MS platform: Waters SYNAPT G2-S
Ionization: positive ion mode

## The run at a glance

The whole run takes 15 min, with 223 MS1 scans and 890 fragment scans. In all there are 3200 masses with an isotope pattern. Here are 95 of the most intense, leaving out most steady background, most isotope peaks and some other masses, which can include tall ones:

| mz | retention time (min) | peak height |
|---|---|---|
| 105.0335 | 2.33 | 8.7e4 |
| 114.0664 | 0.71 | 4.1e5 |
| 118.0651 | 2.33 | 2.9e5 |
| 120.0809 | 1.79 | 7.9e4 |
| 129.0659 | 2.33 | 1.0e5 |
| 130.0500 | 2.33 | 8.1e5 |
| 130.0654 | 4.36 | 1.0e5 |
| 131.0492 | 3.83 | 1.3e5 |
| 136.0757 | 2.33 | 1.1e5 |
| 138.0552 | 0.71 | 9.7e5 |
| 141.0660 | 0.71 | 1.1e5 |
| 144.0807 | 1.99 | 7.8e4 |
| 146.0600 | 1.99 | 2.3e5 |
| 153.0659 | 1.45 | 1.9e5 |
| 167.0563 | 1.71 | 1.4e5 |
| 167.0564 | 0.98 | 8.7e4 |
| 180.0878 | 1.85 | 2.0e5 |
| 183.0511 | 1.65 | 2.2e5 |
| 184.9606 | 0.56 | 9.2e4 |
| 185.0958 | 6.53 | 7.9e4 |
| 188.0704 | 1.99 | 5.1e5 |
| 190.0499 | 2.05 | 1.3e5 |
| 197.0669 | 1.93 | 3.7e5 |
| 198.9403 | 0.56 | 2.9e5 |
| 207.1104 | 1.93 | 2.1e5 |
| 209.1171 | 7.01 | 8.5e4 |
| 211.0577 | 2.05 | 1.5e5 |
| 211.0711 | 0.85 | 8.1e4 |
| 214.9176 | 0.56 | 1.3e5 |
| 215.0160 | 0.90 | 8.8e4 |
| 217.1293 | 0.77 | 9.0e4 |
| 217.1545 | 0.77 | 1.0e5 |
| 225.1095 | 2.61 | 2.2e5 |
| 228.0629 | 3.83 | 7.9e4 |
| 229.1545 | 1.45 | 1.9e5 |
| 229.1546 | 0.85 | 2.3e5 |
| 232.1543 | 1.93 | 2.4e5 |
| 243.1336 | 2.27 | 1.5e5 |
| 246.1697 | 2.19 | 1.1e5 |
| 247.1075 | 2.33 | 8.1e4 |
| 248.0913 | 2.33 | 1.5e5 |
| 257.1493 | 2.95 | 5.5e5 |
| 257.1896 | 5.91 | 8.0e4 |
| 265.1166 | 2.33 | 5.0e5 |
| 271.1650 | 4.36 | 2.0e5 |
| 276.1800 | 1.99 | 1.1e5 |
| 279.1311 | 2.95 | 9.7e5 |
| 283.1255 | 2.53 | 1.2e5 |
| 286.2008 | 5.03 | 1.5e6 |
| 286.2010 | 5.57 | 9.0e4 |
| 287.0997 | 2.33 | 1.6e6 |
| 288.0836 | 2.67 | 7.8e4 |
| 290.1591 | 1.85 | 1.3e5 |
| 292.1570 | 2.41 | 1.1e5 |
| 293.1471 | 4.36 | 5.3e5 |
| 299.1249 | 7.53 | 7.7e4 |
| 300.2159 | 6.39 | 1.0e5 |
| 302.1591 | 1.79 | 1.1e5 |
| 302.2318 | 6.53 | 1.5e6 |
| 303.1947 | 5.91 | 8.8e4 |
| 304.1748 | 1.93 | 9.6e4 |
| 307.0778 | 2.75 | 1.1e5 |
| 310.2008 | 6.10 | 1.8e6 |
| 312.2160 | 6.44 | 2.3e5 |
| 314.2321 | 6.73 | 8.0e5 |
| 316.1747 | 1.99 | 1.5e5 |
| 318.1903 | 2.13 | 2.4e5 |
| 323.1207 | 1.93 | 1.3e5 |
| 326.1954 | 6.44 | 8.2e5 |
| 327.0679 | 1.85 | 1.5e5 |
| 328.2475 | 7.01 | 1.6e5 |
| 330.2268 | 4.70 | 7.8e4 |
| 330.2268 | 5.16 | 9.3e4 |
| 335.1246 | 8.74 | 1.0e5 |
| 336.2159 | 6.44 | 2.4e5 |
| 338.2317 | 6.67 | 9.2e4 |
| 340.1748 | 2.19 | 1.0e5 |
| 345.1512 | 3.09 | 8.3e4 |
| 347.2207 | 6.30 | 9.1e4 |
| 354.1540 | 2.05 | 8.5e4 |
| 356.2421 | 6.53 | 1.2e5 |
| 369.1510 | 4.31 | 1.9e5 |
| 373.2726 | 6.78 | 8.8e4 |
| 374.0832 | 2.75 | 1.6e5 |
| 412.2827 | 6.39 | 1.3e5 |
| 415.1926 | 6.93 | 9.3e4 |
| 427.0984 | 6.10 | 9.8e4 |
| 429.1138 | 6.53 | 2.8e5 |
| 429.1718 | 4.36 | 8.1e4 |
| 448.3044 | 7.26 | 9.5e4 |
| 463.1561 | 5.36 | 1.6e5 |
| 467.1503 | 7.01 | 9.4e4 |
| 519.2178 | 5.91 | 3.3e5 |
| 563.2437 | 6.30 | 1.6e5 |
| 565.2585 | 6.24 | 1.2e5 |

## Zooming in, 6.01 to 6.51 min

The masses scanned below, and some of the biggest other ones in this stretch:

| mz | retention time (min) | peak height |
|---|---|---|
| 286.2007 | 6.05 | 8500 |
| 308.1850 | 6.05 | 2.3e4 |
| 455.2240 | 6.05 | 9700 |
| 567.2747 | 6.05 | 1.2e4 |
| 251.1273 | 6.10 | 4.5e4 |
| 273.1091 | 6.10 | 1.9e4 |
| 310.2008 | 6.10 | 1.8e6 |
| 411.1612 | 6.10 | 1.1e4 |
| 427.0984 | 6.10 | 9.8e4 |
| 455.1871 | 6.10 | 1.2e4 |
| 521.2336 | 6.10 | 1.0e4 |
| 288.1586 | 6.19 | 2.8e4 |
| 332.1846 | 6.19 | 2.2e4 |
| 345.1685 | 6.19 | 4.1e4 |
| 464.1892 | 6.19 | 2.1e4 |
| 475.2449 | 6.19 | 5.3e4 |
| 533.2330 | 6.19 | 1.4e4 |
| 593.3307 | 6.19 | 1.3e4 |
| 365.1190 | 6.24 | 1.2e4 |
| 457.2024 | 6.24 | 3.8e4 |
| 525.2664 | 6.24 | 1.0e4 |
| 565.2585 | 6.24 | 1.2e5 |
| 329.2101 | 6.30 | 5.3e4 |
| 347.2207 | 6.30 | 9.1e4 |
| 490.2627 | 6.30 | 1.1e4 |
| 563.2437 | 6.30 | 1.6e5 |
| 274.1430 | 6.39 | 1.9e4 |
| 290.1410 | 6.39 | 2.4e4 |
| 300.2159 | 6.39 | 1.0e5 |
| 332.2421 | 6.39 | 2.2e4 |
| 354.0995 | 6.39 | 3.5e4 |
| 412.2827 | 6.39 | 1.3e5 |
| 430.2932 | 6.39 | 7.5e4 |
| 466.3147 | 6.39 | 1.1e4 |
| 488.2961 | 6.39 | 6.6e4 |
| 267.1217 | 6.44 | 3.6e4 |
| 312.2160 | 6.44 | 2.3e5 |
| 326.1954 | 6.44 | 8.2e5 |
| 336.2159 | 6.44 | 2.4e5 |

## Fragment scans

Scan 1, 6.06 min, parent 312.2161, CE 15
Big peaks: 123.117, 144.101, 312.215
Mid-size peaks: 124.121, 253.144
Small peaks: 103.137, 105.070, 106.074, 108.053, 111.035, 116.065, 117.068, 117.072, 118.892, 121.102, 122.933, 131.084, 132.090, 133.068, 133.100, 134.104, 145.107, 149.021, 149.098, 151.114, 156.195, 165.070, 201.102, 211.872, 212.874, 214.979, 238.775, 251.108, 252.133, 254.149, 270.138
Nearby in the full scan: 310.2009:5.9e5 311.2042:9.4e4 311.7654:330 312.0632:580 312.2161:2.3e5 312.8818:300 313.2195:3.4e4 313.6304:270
Ion formula probably C17H30NO4+. This scan alone may not settle the call. (p = 0.72).
Fragment ions:
312.215: precursor
253.144: C14H21O4+
144.101: C7H14NO2+
123.117: C9H15+
121.102: C9H13+
105.070: C8H9+

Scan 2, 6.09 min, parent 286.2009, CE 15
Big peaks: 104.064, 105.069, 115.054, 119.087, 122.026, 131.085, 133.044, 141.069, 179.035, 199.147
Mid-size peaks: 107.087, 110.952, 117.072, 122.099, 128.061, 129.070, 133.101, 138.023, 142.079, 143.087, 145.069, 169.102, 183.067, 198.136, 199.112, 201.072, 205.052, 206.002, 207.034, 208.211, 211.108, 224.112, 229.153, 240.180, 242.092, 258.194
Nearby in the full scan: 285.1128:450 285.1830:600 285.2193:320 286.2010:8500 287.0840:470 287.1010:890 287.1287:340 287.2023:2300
Ion formula probably C15H28NO4+. Much of the strong signal is not assigned to this ion.

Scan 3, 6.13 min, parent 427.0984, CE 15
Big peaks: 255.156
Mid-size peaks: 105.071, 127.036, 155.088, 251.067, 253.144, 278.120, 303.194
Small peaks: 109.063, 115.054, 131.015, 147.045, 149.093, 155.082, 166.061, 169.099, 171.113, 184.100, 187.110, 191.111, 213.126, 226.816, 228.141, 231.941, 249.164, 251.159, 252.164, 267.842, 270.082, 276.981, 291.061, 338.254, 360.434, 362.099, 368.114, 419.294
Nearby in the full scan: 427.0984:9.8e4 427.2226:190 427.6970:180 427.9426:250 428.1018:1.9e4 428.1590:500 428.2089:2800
Neutral losses: C6H8O6 to 251.067. Fragments with one fitting formula: 115.054 C9H7+, 105.071 C8H9+.

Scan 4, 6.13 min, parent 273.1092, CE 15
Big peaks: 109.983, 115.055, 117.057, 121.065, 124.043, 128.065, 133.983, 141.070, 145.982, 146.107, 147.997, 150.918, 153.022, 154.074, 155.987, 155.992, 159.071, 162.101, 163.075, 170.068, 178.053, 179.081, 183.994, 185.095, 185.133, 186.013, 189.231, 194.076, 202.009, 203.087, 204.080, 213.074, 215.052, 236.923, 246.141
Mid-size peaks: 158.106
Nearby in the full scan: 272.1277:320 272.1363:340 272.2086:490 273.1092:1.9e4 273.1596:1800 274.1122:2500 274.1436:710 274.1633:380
Ion formula probably C14H18NaO4+. Another ion of the same compound would help confirm this. Much of the strong signal is not assigned to this ion.

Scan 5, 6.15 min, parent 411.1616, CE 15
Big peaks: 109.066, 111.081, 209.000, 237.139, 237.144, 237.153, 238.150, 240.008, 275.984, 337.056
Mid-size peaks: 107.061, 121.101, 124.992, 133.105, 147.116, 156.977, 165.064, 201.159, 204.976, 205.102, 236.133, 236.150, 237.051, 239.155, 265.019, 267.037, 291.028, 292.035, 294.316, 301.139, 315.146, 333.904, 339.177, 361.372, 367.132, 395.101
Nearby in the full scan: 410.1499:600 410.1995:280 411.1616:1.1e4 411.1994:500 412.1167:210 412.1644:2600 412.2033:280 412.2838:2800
Fragments with one fitting formula: 109.066 C7H9O+.

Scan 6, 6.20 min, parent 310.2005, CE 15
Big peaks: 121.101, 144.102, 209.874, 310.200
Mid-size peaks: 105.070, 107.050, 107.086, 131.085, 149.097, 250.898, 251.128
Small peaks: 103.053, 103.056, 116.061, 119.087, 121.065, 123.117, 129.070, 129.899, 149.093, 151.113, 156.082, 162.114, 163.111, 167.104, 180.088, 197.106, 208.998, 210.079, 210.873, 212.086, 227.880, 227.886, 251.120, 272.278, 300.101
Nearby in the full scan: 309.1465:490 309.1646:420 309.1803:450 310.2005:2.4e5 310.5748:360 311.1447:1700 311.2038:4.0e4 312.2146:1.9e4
Ion formula probably C17H28NO4+. (p = 0.82).
Fragment ions:
310.200: precursor
251.128: C14H19O4+
163.111: C11H15O+
156.082: C11H10N+
151.113: C10H15O+
149.097: C10H13O+
144.102: C7H14NO2+
131.085: C10H11+
129.070: C10H9+
123.117: C9H15+
121.101: C9H13+
121.065: C8H9O+
119.087: C9H11+
107.086: C8H11+
107.050: C7H7O+
105.070: C8H9+
103.056: C8H7+

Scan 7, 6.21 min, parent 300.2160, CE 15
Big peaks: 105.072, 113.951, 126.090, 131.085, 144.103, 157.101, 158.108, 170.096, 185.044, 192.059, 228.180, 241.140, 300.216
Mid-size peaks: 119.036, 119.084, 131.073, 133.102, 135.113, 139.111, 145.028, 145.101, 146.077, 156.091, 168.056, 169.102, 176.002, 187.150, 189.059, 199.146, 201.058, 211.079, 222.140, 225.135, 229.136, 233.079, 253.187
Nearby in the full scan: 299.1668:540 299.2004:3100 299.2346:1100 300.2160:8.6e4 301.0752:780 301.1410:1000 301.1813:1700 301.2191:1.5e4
Ion formula C16H30NO4+; adduct and structure open. This scan alone may not settle the call.

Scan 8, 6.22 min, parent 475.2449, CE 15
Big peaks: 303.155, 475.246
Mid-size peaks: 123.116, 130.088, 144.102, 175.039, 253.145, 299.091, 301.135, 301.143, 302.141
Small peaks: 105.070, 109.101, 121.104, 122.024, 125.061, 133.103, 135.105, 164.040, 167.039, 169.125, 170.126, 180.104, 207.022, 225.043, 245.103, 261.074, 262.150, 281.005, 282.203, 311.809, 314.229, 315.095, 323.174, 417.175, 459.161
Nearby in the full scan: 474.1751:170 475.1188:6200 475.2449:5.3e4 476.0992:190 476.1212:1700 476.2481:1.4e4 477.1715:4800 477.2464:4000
Likely formula C22H38N2O7S ([M+H]+, ion C22H39N2O7S+). This scan alone may not settle the call. (p = 0.73).
Fragment ions:
475.246: precursor
323.174: C20H23N2O2+
303.155: C13H23N2O6+
301.143: C10H25N2O6S+
299.091: C9H19N2O7S+
245.103: C11H17O6+
225.043: C7H13O6S+
180.104: C7H18NO2S+
175.039: C10H7O3+
144.102: C7H14NO2+
133.103: C7H17S+
123.116: C9H15+
122.024: C6H4NO2+
109.101: C8H13+
105.070: C8H9+
Ranked candidates for C22H38N2O7S [M+H]+:
CCCCCC=CC(CC(=O)OC(CC(=O)[O-])C[N+](C)(C)C)SCC(NC(C)=O)C(=O)O (in silico) (0.12)
something else (0.88)

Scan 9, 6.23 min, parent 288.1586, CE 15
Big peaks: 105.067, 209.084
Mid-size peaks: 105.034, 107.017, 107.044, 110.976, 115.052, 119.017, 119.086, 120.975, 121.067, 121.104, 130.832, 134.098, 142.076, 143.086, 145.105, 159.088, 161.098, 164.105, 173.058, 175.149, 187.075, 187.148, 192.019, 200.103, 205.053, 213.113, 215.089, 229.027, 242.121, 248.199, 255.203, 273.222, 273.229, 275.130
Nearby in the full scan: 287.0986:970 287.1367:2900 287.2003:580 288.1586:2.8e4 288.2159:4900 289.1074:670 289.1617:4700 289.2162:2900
Ion formula probably C17H22NO3+. Much of the strong signal is not assigned to this ion.

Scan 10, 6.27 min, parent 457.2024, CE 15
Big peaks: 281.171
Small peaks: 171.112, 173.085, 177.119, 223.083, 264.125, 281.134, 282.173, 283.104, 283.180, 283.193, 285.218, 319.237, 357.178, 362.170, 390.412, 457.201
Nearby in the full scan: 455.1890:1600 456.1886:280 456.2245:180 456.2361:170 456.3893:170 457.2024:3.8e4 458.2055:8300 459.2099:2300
Likely metal adduct ion. (p = 0.64)

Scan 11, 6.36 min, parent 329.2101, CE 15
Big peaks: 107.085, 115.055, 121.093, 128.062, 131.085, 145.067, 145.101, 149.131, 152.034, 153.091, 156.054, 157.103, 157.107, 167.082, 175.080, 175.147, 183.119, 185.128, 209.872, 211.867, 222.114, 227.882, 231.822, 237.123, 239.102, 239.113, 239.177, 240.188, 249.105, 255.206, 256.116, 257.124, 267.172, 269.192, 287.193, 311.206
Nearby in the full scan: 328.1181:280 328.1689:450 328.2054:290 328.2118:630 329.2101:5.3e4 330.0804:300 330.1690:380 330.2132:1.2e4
Ion formula C21H29O3+; adduct and structure open. Another ion of the same compound would help confirm this. Much of the strong signal is not assigned to this ion.

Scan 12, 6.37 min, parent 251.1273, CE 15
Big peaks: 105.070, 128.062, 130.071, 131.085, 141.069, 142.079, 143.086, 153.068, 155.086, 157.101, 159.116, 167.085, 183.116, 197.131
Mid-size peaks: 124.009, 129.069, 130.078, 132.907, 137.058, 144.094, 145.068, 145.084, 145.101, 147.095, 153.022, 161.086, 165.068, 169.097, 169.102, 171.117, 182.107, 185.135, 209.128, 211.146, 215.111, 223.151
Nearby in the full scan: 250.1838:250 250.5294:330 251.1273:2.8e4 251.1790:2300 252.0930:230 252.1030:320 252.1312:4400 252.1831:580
Comes out with scan 6, whose fragments include this mass, so it may be a piece broken off in the ion source. Going by this scan only: Ion formula probably C14H19O4+. (p = 0.59).
Fragment ions:
171.117: C13H15+
169.102: C13H13+
167.085: C13H11+
159.116: C12H15+
157.101: C12H13+
155.086: C12H11+
145.101: C11H13+
143.086: C11H11+
141.069: C11H9+
131.085: C10H11+
129.069: C10H9+
105.070: C8H9+

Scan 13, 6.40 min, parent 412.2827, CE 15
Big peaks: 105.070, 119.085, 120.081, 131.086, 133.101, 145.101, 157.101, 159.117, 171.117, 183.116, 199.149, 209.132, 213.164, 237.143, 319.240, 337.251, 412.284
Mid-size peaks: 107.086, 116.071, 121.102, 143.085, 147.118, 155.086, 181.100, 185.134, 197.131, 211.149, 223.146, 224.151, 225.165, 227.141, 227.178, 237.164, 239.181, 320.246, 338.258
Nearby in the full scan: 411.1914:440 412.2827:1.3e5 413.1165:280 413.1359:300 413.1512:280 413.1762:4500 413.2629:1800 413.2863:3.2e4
Likely formula C26H41NO5 ([M+H-2H2O]+, ion C26H38NO3+). (p = 0.83). Class: Steroids and steroid derivatives.
Fragment ions:
412.284: precursor
337.251: C24H33O+
319.240: C24H31+
239.181: C18H23+
237.164: C18H21+
227.178: C17H23+
225.165: C17H21+
213.164: C16H21+
211.149: C16H19+
209.132: C16H17+
199.149: C15H19+
197.131: C15H17+
185.134: C14H17+
183.116: C14H15+
181.100: C14H13+
171.117: C13H15+
159.117: C12H15+
157.101: C12H13+
155.086: C12H11+
145.101: C11H13+
143.085: C11H11+
133.101: C10H13+
131.086: C10H11+
121.102: C9H13+
120.081: C8H10N+
119.085: C9H11+
116.071: C5H10NO2+
107.086: C8H11+
105.070: C8H9+

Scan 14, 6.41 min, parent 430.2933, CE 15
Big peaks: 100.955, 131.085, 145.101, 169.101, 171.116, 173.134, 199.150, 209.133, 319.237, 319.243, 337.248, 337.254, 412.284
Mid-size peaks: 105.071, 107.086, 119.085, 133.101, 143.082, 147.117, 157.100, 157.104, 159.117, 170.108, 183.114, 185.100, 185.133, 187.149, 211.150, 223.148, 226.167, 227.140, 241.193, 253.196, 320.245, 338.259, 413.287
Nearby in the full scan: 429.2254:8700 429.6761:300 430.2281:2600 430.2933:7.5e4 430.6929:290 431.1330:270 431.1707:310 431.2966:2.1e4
Comes out with scan 13, and together they fit one molecule, C26H41NO5, as [M+H-2H2O]+ there and [M+H-H2O]+ here. That would make the ion C26H40NO4+.
Fragment ions:
412.284: C26H38NO3+
337.254: C24H33O+
319.243: C24H31+
253.196: C19H25+
223.148: C17H19+
211.150: C16H19+
209.133: C16H17+
199.150: C15H19+
187.149: C14H19+
185.133: C14H17+
173.134: C13H17+
171.116: C13H15+
169.101: C13H13+
159.117: C12H15+
147.117: C11H15+
145.101: C11H13+
133.101: C10H13+
131.085: C10H11+
119.085: C9H11+
107.086: C8H11+
105.071: C8H9+

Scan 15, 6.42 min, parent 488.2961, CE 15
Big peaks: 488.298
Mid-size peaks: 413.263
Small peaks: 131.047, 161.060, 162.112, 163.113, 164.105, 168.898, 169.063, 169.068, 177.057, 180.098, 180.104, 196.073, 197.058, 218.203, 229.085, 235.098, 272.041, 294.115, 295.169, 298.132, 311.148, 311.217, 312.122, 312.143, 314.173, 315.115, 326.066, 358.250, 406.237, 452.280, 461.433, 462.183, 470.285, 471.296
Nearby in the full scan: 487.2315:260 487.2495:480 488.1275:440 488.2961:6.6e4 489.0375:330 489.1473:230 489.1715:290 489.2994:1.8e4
Neutral losses: H2O to 470.285, C2H5NO2 to 413.263.

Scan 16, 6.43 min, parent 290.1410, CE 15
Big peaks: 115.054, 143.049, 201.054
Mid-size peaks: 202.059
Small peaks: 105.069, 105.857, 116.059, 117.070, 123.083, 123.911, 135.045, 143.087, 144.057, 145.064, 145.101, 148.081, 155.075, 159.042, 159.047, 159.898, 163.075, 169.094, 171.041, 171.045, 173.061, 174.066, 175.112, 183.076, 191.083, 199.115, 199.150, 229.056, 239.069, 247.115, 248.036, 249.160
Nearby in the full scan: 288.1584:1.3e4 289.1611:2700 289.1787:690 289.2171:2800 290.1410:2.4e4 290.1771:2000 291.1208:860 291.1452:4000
Ion formula probably C16H20NO4+. This scan alone may not settle the call. (p = 0.71).
Fragment ions:
201.054: C12H9O3+
173.061: C11H9O2+
171.045: C11H7O2+
145.101: C11H13+
143.087: C11H11+
143.049: C10H7O+
135.045: C8H7O2+
117.070: C9H9+
115.054: C9H7+
105.069: C8H9+

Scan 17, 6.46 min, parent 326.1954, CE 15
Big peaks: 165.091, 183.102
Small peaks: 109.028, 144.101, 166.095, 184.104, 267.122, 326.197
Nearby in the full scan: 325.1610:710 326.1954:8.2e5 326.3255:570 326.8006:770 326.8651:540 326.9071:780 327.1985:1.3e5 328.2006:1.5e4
Ion formula probably C17H28NO5+. (p = 0.88).
Fragment ions:
326.197: precursor
267.122: C14H19O5+
183.102: C10H15O3+
165.091: C10H13O2+
109.028: C6H5O2+

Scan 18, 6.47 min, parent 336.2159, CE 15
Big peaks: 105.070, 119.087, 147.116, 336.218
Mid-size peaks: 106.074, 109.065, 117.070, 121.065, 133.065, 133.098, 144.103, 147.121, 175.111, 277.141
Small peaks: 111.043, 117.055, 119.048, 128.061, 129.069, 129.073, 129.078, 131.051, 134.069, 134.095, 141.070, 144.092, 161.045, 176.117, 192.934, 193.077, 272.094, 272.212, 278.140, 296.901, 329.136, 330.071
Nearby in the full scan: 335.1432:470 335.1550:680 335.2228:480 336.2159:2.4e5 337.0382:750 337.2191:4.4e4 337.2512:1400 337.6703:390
Likely formula C19H29NO4 ([M+H]+, ion C19H30NO4+). (p = 0.73).
Fragment ions:
336.218: precursor
278.140: C15H20NO4+
175.111: C12H15O+
147.116: C11H15+
144.103: C7H14NO2+
141.070: C11H9+
133.065: C9H9O+
131.051: C9H7O+
129.069: C10H9+
121.065: C8H9O+
119.087: C9H11+
119.048: C8H7O+
117.070: C9H9+
117.055: C5H9O3+
111.043: C6H7O2+
109.065: C7H9O+
105.070: C8H9+

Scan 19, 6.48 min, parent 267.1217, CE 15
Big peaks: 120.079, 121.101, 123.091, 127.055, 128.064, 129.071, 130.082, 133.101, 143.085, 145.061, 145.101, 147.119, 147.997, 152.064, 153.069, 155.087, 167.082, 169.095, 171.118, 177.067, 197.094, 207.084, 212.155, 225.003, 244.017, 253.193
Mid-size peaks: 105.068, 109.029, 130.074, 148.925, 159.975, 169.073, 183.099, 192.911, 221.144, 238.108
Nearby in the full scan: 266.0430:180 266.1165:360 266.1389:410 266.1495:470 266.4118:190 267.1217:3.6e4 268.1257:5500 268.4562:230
Neutral losses: C6H10O5 to 105.068. Fragments with one fitting formula: 155.087 C12H11+, 127.055 C10H7+.

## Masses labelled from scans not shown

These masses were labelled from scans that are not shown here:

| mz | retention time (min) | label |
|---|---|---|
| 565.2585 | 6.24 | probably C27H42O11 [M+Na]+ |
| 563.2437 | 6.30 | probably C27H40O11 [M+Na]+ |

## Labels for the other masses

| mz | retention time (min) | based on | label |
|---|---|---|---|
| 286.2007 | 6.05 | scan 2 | tentatively C15H28NO4+ (the spectrum may be mixed) |
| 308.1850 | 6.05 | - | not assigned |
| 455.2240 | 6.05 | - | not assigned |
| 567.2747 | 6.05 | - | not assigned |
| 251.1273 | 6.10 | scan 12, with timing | C14H19O4+, probably an in-source fragment of the molecule that gives 310.2008 (tentatively C17H28NO4+) |
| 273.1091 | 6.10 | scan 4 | tentatively C14H18NaO4+ (the spectrum may be mixed) |
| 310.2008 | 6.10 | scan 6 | tentatively C17H28NO4+ |
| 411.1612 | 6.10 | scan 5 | not assigned |
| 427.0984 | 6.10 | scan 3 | not assigned |
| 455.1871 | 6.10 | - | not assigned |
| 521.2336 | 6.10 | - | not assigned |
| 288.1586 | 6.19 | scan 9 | tentatively C17H22NO3+ (the spectrum may be mixed) |
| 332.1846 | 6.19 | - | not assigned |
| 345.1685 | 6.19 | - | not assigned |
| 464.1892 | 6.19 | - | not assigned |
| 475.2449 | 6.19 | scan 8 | probably C22H38N2O7S [M+H]+ |
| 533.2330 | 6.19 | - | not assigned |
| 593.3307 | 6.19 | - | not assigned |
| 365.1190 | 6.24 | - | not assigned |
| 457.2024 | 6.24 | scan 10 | probably a metal adduct ion |
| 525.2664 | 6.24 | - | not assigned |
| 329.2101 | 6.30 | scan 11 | probably C21H29O3+ (the spectrum may be mixed) |
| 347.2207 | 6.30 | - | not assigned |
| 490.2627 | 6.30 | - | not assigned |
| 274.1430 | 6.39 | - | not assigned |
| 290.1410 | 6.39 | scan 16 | tentatively C16H20NO4+ |
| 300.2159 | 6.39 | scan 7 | probably C16H30NO4+ |
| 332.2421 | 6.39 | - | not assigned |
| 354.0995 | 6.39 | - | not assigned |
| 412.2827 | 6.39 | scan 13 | probably C26H41NO5 [M+H-2H2O]+ |
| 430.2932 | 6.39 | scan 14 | C26H40NO4+ |
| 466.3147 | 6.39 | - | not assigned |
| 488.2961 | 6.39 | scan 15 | not assigned |
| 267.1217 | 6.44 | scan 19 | not assigned |
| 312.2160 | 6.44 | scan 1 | tentatively C17H30NO4+ |
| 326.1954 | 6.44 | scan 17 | tentatively C17H28NO5+ |
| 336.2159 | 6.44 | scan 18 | probably C19H29NO4 [M+H]+ |